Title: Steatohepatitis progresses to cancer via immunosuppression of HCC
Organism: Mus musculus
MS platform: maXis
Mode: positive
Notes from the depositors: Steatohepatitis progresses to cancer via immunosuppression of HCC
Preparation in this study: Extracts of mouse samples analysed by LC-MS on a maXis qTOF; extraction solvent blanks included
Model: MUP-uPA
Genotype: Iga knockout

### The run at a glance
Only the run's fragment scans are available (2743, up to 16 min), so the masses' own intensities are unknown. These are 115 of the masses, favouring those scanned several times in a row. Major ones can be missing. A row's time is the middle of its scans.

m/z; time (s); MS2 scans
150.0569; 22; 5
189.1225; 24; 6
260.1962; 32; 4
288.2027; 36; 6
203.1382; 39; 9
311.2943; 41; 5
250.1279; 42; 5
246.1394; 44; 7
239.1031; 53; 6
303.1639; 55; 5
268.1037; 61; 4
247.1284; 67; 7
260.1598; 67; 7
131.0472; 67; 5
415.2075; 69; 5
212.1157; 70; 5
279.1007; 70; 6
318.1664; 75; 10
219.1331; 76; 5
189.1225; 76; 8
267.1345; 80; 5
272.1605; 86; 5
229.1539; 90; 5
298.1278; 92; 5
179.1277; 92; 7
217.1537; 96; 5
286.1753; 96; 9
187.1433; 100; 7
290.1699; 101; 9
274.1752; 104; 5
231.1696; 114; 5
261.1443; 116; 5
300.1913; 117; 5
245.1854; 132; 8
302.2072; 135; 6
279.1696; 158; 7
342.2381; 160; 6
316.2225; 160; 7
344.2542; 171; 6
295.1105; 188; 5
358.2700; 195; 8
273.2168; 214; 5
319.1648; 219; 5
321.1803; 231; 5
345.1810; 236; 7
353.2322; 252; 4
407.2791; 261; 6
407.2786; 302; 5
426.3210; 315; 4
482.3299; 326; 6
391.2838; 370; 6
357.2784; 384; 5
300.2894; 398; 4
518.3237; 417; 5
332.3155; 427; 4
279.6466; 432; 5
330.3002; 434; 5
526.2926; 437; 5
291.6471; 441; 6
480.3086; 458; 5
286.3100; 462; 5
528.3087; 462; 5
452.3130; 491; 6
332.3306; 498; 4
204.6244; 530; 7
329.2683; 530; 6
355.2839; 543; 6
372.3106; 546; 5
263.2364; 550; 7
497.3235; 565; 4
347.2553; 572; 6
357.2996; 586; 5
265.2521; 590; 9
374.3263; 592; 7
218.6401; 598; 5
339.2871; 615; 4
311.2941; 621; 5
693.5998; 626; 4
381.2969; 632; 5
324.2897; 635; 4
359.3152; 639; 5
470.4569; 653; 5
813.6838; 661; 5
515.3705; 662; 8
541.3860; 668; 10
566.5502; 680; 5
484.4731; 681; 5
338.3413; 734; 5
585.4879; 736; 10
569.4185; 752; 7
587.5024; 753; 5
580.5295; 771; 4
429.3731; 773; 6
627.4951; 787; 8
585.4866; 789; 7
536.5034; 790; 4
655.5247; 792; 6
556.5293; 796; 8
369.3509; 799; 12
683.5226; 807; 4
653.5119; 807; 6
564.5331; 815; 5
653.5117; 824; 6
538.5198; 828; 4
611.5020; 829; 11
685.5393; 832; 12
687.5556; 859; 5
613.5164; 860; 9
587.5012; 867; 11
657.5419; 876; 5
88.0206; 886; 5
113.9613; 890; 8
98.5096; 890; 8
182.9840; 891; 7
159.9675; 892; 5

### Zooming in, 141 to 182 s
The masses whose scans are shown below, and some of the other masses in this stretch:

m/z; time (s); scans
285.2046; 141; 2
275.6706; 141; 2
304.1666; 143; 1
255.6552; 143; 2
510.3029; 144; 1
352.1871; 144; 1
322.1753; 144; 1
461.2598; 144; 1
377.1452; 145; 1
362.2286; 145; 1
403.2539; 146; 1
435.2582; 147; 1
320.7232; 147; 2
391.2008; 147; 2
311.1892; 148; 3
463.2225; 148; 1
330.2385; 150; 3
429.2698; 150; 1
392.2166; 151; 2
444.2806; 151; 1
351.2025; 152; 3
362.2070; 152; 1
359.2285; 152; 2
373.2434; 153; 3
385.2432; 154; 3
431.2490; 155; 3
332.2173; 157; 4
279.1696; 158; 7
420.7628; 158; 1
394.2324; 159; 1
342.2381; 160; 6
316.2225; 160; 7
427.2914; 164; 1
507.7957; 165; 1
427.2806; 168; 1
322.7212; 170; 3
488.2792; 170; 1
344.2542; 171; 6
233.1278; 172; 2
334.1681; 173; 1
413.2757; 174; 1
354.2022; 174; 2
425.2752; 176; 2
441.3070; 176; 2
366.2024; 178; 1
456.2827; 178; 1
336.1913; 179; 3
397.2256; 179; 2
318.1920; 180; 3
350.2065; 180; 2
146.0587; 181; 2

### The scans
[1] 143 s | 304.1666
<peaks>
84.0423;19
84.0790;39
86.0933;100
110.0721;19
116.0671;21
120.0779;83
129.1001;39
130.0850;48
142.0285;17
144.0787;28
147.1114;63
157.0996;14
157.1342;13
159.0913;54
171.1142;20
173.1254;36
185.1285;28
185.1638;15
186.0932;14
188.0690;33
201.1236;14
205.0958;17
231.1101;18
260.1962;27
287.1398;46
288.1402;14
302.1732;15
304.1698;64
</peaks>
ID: Mass differences fit NH3 to 287.1398. Small ions: 157.0996 C12H13+, 147.1114 C6H15N2O2+. Formula: undetermined. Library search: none.

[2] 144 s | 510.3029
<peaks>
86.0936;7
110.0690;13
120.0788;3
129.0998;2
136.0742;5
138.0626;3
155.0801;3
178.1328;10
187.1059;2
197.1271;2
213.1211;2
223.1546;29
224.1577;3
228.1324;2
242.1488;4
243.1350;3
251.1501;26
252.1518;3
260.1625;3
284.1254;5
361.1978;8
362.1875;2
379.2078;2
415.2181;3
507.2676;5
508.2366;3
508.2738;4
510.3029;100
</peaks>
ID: Ion C23H40N7O6+, likely [M+H]+ of C23H39N7O6; structure open. Estimated probability 0.85.
Annotated peaks: 510.3029 C23H40N7O6+ (precursor) | 415.2181 C21H29N5O4+• | 284.1254 C14H20O6+• | 260.1625 C16H22NO2+ | 242.1488 C11H20N3O3+ | 228.1324 C10H18N3O3+ | 223.1546 C11H19N4O+ | 197.1271 C10H17N2O2+ | 187.1059 C8H15N2O3+ | 178.1328 C10H16N3+ | 155.0801 C7H11N2O2+ | 136.0742 C8H10NO+

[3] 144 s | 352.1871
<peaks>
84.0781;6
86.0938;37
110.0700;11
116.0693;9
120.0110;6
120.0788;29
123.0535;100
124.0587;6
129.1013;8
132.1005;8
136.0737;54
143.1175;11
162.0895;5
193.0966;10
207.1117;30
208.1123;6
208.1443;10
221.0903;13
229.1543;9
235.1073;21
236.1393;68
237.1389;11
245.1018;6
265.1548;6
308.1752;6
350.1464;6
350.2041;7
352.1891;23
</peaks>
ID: Best ion formula, uncertain: C17H26N3O5+.

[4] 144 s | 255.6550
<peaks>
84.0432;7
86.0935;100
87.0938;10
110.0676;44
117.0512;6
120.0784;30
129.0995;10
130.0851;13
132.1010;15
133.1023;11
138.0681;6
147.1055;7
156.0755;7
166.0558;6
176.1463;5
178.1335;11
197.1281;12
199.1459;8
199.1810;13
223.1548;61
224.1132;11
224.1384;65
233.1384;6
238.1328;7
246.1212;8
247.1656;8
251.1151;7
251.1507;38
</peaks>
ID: Formula: undetermined. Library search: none.

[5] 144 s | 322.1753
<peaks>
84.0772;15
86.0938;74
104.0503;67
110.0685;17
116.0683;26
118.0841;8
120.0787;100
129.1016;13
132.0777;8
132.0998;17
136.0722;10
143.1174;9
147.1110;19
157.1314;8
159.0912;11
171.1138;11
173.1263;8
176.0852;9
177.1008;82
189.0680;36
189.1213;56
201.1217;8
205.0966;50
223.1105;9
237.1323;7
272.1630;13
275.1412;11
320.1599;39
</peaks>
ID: Best ion formula, uncertain: C16H24N3O4+. This scan alone may not settle the call.

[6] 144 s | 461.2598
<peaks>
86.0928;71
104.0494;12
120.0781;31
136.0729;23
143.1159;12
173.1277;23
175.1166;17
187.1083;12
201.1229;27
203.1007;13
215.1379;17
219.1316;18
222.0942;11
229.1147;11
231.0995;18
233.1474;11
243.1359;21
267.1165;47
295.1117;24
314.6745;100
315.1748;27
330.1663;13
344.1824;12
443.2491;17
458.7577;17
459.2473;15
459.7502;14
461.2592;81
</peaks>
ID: Ion C20H37N4O8+, likely [M+H]+ of C20H36N4O8; structure open. This scan alone may not settle the call. Estimated probability 0.81.
Annotated peaks: 461.2592 C20H37N4O8+ (precursor) | 443.2491 C20H35N4O7+ (H2O lost) | 315.1748 C11H27N2O8+ | 295.1117 C10H19N2O8+ | 267.1165 C9H19N2O7+ | 243.1359 C16H19O2+ | 233.1474 C10H21N2O4+ | 231.0995 C14H15O3+ | 219.1316 C9H19N2O4+ | 215.1379 C10H19N2O3+ | 203.1007 C8H15N2O4+ | 201.1229 C9H17N2O3+ | 187.1083 C11H13N3+• | 173.1277 C8H17N2O2+ | 104.0494 C7H6N+

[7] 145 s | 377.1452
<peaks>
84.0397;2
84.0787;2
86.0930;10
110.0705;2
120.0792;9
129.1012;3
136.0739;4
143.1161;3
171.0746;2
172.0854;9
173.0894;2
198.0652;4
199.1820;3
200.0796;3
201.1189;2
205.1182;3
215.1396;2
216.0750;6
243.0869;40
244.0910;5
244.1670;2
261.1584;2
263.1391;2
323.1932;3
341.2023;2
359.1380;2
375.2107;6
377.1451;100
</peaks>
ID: [M+H]+ of C17H20N4O6, probably Riboflavin, Cc1cc2nc3c(=O)[nH]c(=O)nc-3n(CC(O)C(O)C(O)CO)c2cc1C. Estimated probability 0.76. Likely class: Pteridines and derivatives.
Annotated peaks: 377.1451 C17H21N4O6+ (precursor) | 263.1391 C14H19N2O3+ | 261.1584 C15H21N2O2+ | 243.0869 C12H11N4O2+ (piece *n1c2nc(=O)[nH]c(=O)c-2nc2cc(C)c(C)cc21) | 216.0750 C11H10N3O2+ | 200.0796 C11H10N3O+ | 198.0652 C11H8N3O+ | 172.0854 C10H10N3+ | 171.0746 C7H11N2O3+ | 143.1161 C7H15N2O+ | 129.1012 C6H13N2O+ | 120.0792 C8H10N+ | 110.0705 C5H8N3+
Chance of each structure for C17H20N4O6 [M+H]+: 0.76 Riboflavin, Cc1cc2nc3c(=O)[nH]c(=O)nc-3n(CC(O)C(O)C(O)CO)c2cc1C | 0.08 Cc1cc2nc(-c3nnco3)c(=O)n(CC(O)C(O)C(O)CO)c2cc1C | 0.06 Cc1cc2nc3[nH]c(=O)n(CC(O)C(O)C(O)CO)c(=O)c3nc2cc1C | 0.05 Cc1cccc2c1nc1c(=O)n(C)c(=O)nc-1n2CC(O)C(O)C(O)CO | 0.05 not listed

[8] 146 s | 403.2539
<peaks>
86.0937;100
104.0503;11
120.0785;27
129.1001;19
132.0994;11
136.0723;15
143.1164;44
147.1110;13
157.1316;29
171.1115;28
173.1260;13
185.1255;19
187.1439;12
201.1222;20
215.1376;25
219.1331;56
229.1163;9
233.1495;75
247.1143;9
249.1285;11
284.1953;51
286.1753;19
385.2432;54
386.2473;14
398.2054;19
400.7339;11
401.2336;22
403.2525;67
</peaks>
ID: Ion C18H35N4O6+, likely [M+H]+ of C18H34N4O6; structure open. Estimated probability 0.95.
Annotated peaks: 403.2525 C18H35N4O6+ (precursor) | 385.2432 C18H33N4O5+ (H2O lost) | 286.1753 C13H24N3O4+ | 284.1953 C14H26N3O3+ | 233.1495 C10H21N2O4+ | 229.1163 C10H17N2O4+ | 219.1331 C9H19N2O4+ | 215.1376 C10H19N2O3+ | 201.1222 C9H17N2O3+ | 187.1439 C9H19N2O2+ | 171.1115 C8H15N2O2+ | 157.1316 C8H17N2O+ | 147.1110 C6H15N2O2+ | 143.1164 C7H15N2O+

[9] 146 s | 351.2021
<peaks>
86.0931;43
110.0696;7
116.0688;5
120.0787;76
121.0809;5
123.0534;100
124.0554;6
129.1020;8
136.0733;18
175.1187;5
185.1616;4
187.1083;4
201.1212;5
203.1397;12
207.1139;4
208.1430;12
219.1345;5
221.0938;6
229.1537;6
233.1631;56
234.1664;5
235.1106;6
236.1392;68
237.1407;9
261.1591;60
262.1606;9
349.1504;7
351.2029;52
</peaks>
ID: Ion C17H27N4O4+, likely [M+H]+ of C17H26N4O4; structure open. This scan alone may not settle the call. Estimated probability 0.74.
Annotated peaks: 351.2029 C17H27N4O4+ (precursor) | 261.1591 C15H21N2O2+ (C2H6N2O2 lost) | 233.1631 C14H21N2O+ | 229.1537 C11H21N2O3+ | 208.1430 C11H18N3O+ | 203.1397 C12H17N3+• | 201.1212 C9H17N2O3+ | 175.1187 C6H15N4O2+ | 136.0733 C6H8N4+• | 129.1020 C6H13N2O+ | 110.0696 C5H8N3+

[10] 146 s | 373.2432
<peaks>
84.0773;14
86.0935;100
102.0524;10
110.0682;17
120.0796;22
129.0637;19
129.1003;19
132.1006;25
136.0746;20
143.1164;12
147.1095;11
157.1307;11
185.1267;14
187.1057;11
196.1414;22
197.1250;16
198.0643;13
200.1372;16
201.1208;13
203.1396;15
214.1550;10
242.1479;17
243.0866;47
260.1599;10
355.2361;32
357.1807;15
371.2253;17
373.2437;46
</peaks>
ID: Best ion formula, uncertain: C17H33N4O5+. This scan alone may not settle the call.

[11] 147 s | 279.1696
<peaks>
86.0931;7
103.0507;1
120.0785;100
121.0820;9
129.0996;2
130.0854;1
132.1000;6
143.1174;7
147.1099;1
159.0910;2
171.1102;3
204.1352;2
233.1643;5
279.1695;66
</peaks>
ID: The ion is C15H23N2O3+. This scan alone may not settle the call.

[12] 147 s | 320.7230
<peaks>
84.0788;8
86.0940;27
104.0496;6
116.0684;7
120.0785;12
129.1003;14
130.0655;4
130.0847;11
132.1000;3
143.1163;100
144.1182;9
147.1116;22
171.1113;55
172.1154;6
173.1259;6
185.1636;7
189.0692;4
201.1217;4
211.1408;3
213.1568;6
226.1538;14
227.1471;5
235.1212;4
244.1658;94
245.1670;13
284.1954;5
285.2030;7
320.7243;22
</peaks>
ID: Small ions: 104.0496 C7H6N+. Formula: undetermined. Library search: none.

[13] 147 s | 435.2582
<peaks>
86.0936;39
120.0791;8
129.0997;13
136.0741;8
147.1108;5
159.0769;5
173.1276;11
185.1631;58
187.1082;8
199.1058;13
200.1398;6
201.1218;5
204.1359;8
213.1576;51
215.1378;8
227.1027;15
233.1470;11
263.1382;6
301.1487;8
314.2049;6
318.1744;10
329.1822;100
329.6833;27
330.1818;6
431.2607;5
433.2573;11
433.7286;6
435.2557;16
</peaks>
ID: Best ion formula, uncertain: C22H35N4O5+. This scan alone may not settle the call. Estimated probability 0.58.
Annotated peaks: 435.2557 C22H35N4O5+ (precursor) | 314.2049 C15H28N3O4+ | 301.1487 C12H21N4O5+ | 263.1382 C14H19N2O3+ | 233.1470 C10H21N2O4+ | 227.1027 C10H15N2O4+ | 215.1378 C10H19N2O3+ | 213.1576 C11H21N2O2+ | 201.1218 C9H17N2O3+ | 199.1058 C9H15N2O3+ | 185.1631 C10H21N2O+ | 173.1276 C8H17N2O2+ | 136.0741 C8H10NO+ | 120.0791 C8H10N+

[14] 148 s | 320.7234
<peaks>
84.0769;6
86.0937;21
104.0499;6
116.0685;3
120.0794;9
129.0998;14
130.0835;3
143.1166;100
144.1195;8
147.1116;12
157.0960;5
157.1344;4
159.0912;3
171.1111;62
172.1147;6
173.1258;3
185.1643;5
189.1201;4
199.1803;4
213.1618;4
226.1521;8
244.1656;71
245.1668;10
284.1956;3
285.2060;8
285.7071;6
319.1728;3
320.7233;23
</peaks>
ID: Small ions: 120.0794 C8H10N+, 104.0499 C7H6N+. Formula: undetermined. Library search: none.

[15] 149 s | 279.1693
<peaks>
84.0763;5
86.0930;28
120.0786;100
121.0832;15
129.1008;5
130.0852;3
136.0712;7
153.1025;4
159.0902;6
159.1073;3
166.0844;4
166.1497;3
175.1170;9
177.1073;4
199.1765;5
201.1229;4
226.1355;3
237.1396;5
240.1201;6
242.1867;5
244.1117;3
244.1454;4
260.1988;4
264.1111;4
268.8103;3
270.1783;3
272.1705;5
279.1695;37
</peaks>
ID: Ion C15H23N2O3+, likely [M+H]+ of C15H22N2O3; structure open.

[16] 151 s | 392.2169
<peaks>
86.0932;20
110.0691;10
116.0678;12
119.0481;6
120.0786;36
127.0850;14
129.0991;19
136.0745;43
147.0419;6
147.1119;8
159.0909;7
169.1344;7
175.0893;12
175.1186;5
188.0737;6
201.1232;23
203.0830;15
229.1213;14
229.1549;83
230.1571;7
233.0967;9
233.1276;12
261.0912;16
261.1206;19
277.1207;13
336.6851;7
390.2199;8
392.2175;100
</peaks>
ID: Ion C20H30N3O5+, likely [M+H]+ of C20H29N3O5; structure open. This scan alone may not settle the call. Estimated probability 0.74.
Annotated peaks: 392.2175 C20H30N3O5+ (precursor) | 277.1207 C19H17O2+ | 261.1206 C14H17N2O3+ | 233.1276 C13H17N2O2+ | 229.1549 C14H19N3+• | 229.1213 C15H17O2+ | 203.0830 C16H11+ | 201.1232 C9H17N2O3+ | 159.0909 C10H11N2+ | 147.1119 C6H15N2O2+ | 136.0745 C8H10NO+ | 127.0850 C6H11N2O+ | 119.0481 C8H7O+
Chance of each structure for C20H29N3O5 [M+H]+: 0.06 Tyr-Pro-Ile, CCC(C)C(NC(=O)C1CCCN1C(=O)C(N)Cc1ccc(O)cc1)C(=O)O | 0.05 Tyr-Pro-Leu, CC(C)CC(NC(=O)C1CCCN1C(=O)C(N)Cc1ccc(O)cc1)C(=O)O | 0.89 not listed

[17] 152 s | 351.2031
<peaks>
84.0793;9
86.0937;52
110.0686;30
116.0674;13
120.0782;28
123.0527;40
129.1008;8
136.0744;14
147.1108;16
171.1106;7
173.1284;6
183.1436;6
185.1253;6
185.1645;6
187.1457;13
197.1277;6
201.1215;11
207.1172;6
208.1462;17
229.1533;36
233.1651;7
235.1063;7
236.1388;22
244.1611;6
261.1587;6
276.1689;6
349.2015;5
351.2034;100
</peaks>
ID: Best ion formula, uncertain: C17H27N4O4+. This scan alone may not settle the call. Estimated probability 0.75.
Annotated peaks: 351.2034 C17H27N4O4+ (precursor) | 276.1689 C15H22N3O2+ (C2H5NO2 lost) | 261.1587 C15H21N2O2+ (C2H6N2O2 lost) | 236.1388 C12H18N3O2+ | 235.1063 C12H15N2O3+ | 229.1533 C11H21N2O3+ | 201.1215 C9H17N2O3+ | 197.1277 C10H17N2O2+ | 185.1645 C10H21N2O+ | 173.1284 C8H17N2O2+ | 136.0744 C8H10NO+ | 129.1008 C6H13N2O+ | 84.0793 C5H10N+

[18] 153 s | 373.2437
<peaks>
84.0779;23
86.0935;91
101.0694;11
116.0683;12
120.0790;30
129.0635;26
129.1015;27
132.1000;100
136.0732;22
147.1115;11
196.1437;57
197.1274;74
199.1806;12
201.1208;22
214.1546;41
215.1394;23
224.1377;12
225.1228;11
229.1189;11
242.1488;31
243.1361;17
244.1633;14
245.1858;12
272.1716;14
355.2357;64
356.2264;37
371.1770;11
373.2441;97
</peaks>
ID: Ion C17H33N4O5+, likely [M+H]+ of C17H32N4O5; structure open. Estimated probability 0.96.
Annotated peaks: 373.2441 C17H33N4O5+ (precursor) | 245.1858 C12H25N2O3+ | 244.1633 C11H22N3O3+ | 242.1488 C11H20N3O3+ | 225.1228 C11H17N2O3+ | 224.1377 C11H18N3O2+ | 214.1546 C10H20N3O2+ | 199.1806 C11H23N2O+ | 197.1274 C10H17N2O2+ | 196.1437 C10H18N3O+ | 147.1115 C6H15N2O2+ | 129.1015 C6H13N2O+ | 120.0790 C8H10N+ | 101.0694 C4H9N2O+
Chance of each structure for C17H32N4O5 [M+H]+: 0.06 Gln-Leu-Leu, CC(C)CC(NC(=O)C(CC(C)C)NC(=O)C(N)CCC(N)=O)C(=O)O | 0.04 Gln-Ile-Leu, CCC(C)C(NC(=O)C(N)CCC(N)=O)C(=O)NC(CC(C)C)C(=O)O | 0.03 Gln-Leu-Ile, CCC(C)C(NC(=O)C(CC(C)C)NC(=O)C(N)CCC(N)=O)C(=O)O | 0.87 not listed

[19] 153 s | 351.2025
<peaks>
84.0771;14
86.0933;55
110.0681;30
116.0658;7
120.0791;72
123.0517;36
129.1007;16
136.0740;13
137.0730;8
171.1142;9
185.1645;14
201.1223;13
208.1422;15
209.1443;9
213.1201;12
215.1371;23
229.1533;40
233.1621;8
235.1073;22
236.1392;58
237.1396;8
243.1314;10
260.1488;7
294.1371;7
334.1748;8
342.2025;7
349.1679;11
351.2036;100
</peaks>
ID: Mass differences fit NH3 to 334.1748. Formula: undetermined. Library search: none.

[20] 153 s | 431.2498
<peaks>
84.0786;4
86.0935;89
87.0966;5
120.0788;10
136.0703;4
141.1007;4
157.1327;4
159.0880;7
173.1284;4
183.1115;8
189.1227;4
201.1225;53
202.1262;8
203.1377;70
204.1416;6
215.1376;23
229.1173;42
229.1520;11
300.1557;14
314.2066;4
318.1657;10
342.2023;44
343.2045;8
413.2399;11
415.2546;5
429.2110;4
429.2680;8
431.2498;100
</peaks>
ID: Ion C19H35N4O7+, likely [M+H]+ of C19H34N4O7; structure open. Estimated probability 0.98.
Annotated peaks: 431.2498 C19H35N4O7+ (precursor) | 314.2066 C15H28N3O4+ | 229.1520 C11H21N2O3+ | 229.1173 C10H17N2O4+ | 215.1376 C10H19N2O3+ | 203.1377 C9H19N2O3+ | 201.1225 C9H17N2O3+ | 189.1227 C8H17N2O3+ | 183.1115 C9H15N2O2+ | 173.1284 C8H17N2O2+ | 157.1327 C8H17N2O+ | 141.1007 C7H13N2O+ | 136.0703 C3H10N3O3+

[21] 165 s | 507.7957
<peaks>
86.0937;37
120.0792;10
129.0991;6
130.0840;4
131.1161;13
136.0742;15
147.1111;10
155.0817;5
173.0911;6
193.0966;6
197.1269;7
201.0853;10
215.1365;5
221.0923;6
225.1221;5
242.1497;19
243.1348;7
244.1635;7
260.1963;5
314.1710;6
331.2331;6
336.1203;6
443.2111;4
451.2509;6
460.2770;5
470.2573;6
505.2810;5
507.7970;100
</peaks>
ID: Small ions: 147.1111 C6H15N2O2+. Formula: undetermined. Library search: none.

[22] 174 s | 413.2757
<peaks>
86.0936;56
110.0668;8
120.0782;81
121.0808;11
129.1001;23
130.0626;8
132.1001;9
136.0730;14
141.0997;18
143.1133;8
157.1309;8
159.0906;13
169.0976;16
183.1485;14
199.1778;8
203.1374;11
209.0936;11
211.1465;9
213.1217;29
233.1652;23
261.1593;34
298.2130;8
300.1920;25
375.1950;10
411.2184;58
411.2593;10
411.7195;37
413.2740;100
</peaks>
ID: Best ion formula, uncertain: C20H37N4O5+. This scan alone may not settle the call.

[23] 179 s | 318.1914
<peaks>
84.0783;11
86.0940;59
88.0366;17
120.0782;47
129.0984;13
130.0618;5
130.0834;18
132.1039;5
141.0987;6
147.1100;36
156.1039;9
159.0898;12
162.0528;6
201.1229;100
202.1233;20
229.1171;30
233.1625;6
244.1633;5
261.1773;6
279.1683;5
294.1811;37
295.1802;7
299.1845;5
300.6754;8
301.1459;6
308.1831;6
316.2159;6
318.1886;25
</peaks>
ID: Best ion formula, uncertain: C15H28NO6+. This spectrum alone may not be enough to confirm it. Some main peaks are unassigned, so the spectrum may be mixed.

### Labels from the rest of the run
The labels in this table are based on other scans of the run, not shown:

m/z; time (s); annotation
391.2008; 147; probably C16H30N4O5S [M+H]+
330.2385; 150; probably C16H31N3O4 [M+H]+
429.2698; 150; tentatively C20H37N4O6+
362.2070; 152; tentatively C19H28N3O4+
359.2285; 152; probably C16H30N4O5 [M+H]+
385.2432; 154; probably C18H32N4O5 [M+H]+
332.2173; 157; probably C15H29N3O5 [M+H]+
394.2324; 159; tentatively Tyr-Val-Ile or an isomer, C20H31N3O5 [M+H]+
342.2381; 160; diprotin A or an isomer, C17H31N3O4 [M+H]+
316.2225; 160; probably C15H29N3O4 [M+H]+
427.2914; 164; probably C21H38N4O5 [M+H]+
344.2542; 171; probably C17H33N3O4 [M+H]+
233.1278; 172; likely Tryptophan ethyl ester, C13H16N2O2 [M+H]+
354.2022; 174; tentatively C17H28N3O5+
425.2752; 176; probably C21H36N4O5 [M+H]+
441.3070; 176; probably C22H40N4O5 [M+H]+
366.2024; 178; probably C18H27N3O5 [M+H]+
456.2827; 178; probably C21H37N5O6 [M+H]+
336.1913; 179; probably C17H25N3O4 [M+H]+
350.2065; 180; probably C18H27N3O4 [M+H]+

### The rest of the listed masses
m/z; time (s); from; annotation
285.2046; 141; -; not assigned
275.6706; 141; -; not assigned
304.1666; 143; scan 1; not assigned
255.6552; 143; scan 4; not assigned
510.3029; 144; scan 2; probably C23H39N7O6 [M+H]+
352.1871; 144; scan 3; tentatively C17H26N3O5+
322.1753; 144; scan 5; tentatively C16H24N3O4+
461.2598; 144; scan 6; probably C20H36N4O8 [M+H]+
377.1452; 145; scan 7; likely Riboflavin, C17H20N4O6 [M+H]+
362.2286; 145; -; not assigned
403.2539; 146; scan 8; probably C18H34N4O6 [M+H]+
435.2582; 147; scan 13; tentatively C22H35N4O5+
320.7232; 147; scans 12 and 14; not assigned
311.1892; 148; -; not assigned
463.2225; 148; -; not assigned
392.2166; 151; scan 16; probably C20H29N3O5 [M+H]+
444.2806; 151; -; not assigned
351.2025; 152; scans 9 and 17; probably C17H26N4O4 [M+H]+
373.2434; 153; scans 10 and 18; probably C17H32N4O5 [M+H]+
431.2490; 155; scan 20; probably C19H34N4O7 [M+H]+
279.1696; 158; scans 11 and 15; probably C15H22N2O3 [M+H]+
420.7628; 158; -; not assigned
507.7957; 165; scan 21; not assigned
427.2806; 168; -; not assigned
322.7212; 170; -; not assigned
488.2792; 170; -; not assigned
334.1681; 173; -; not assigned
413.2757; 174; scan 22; tentatively C20H37N4O5+
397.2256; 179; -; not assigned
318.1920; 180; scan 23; tentatively C15H28NO6+ (the spectrum may be mixed)
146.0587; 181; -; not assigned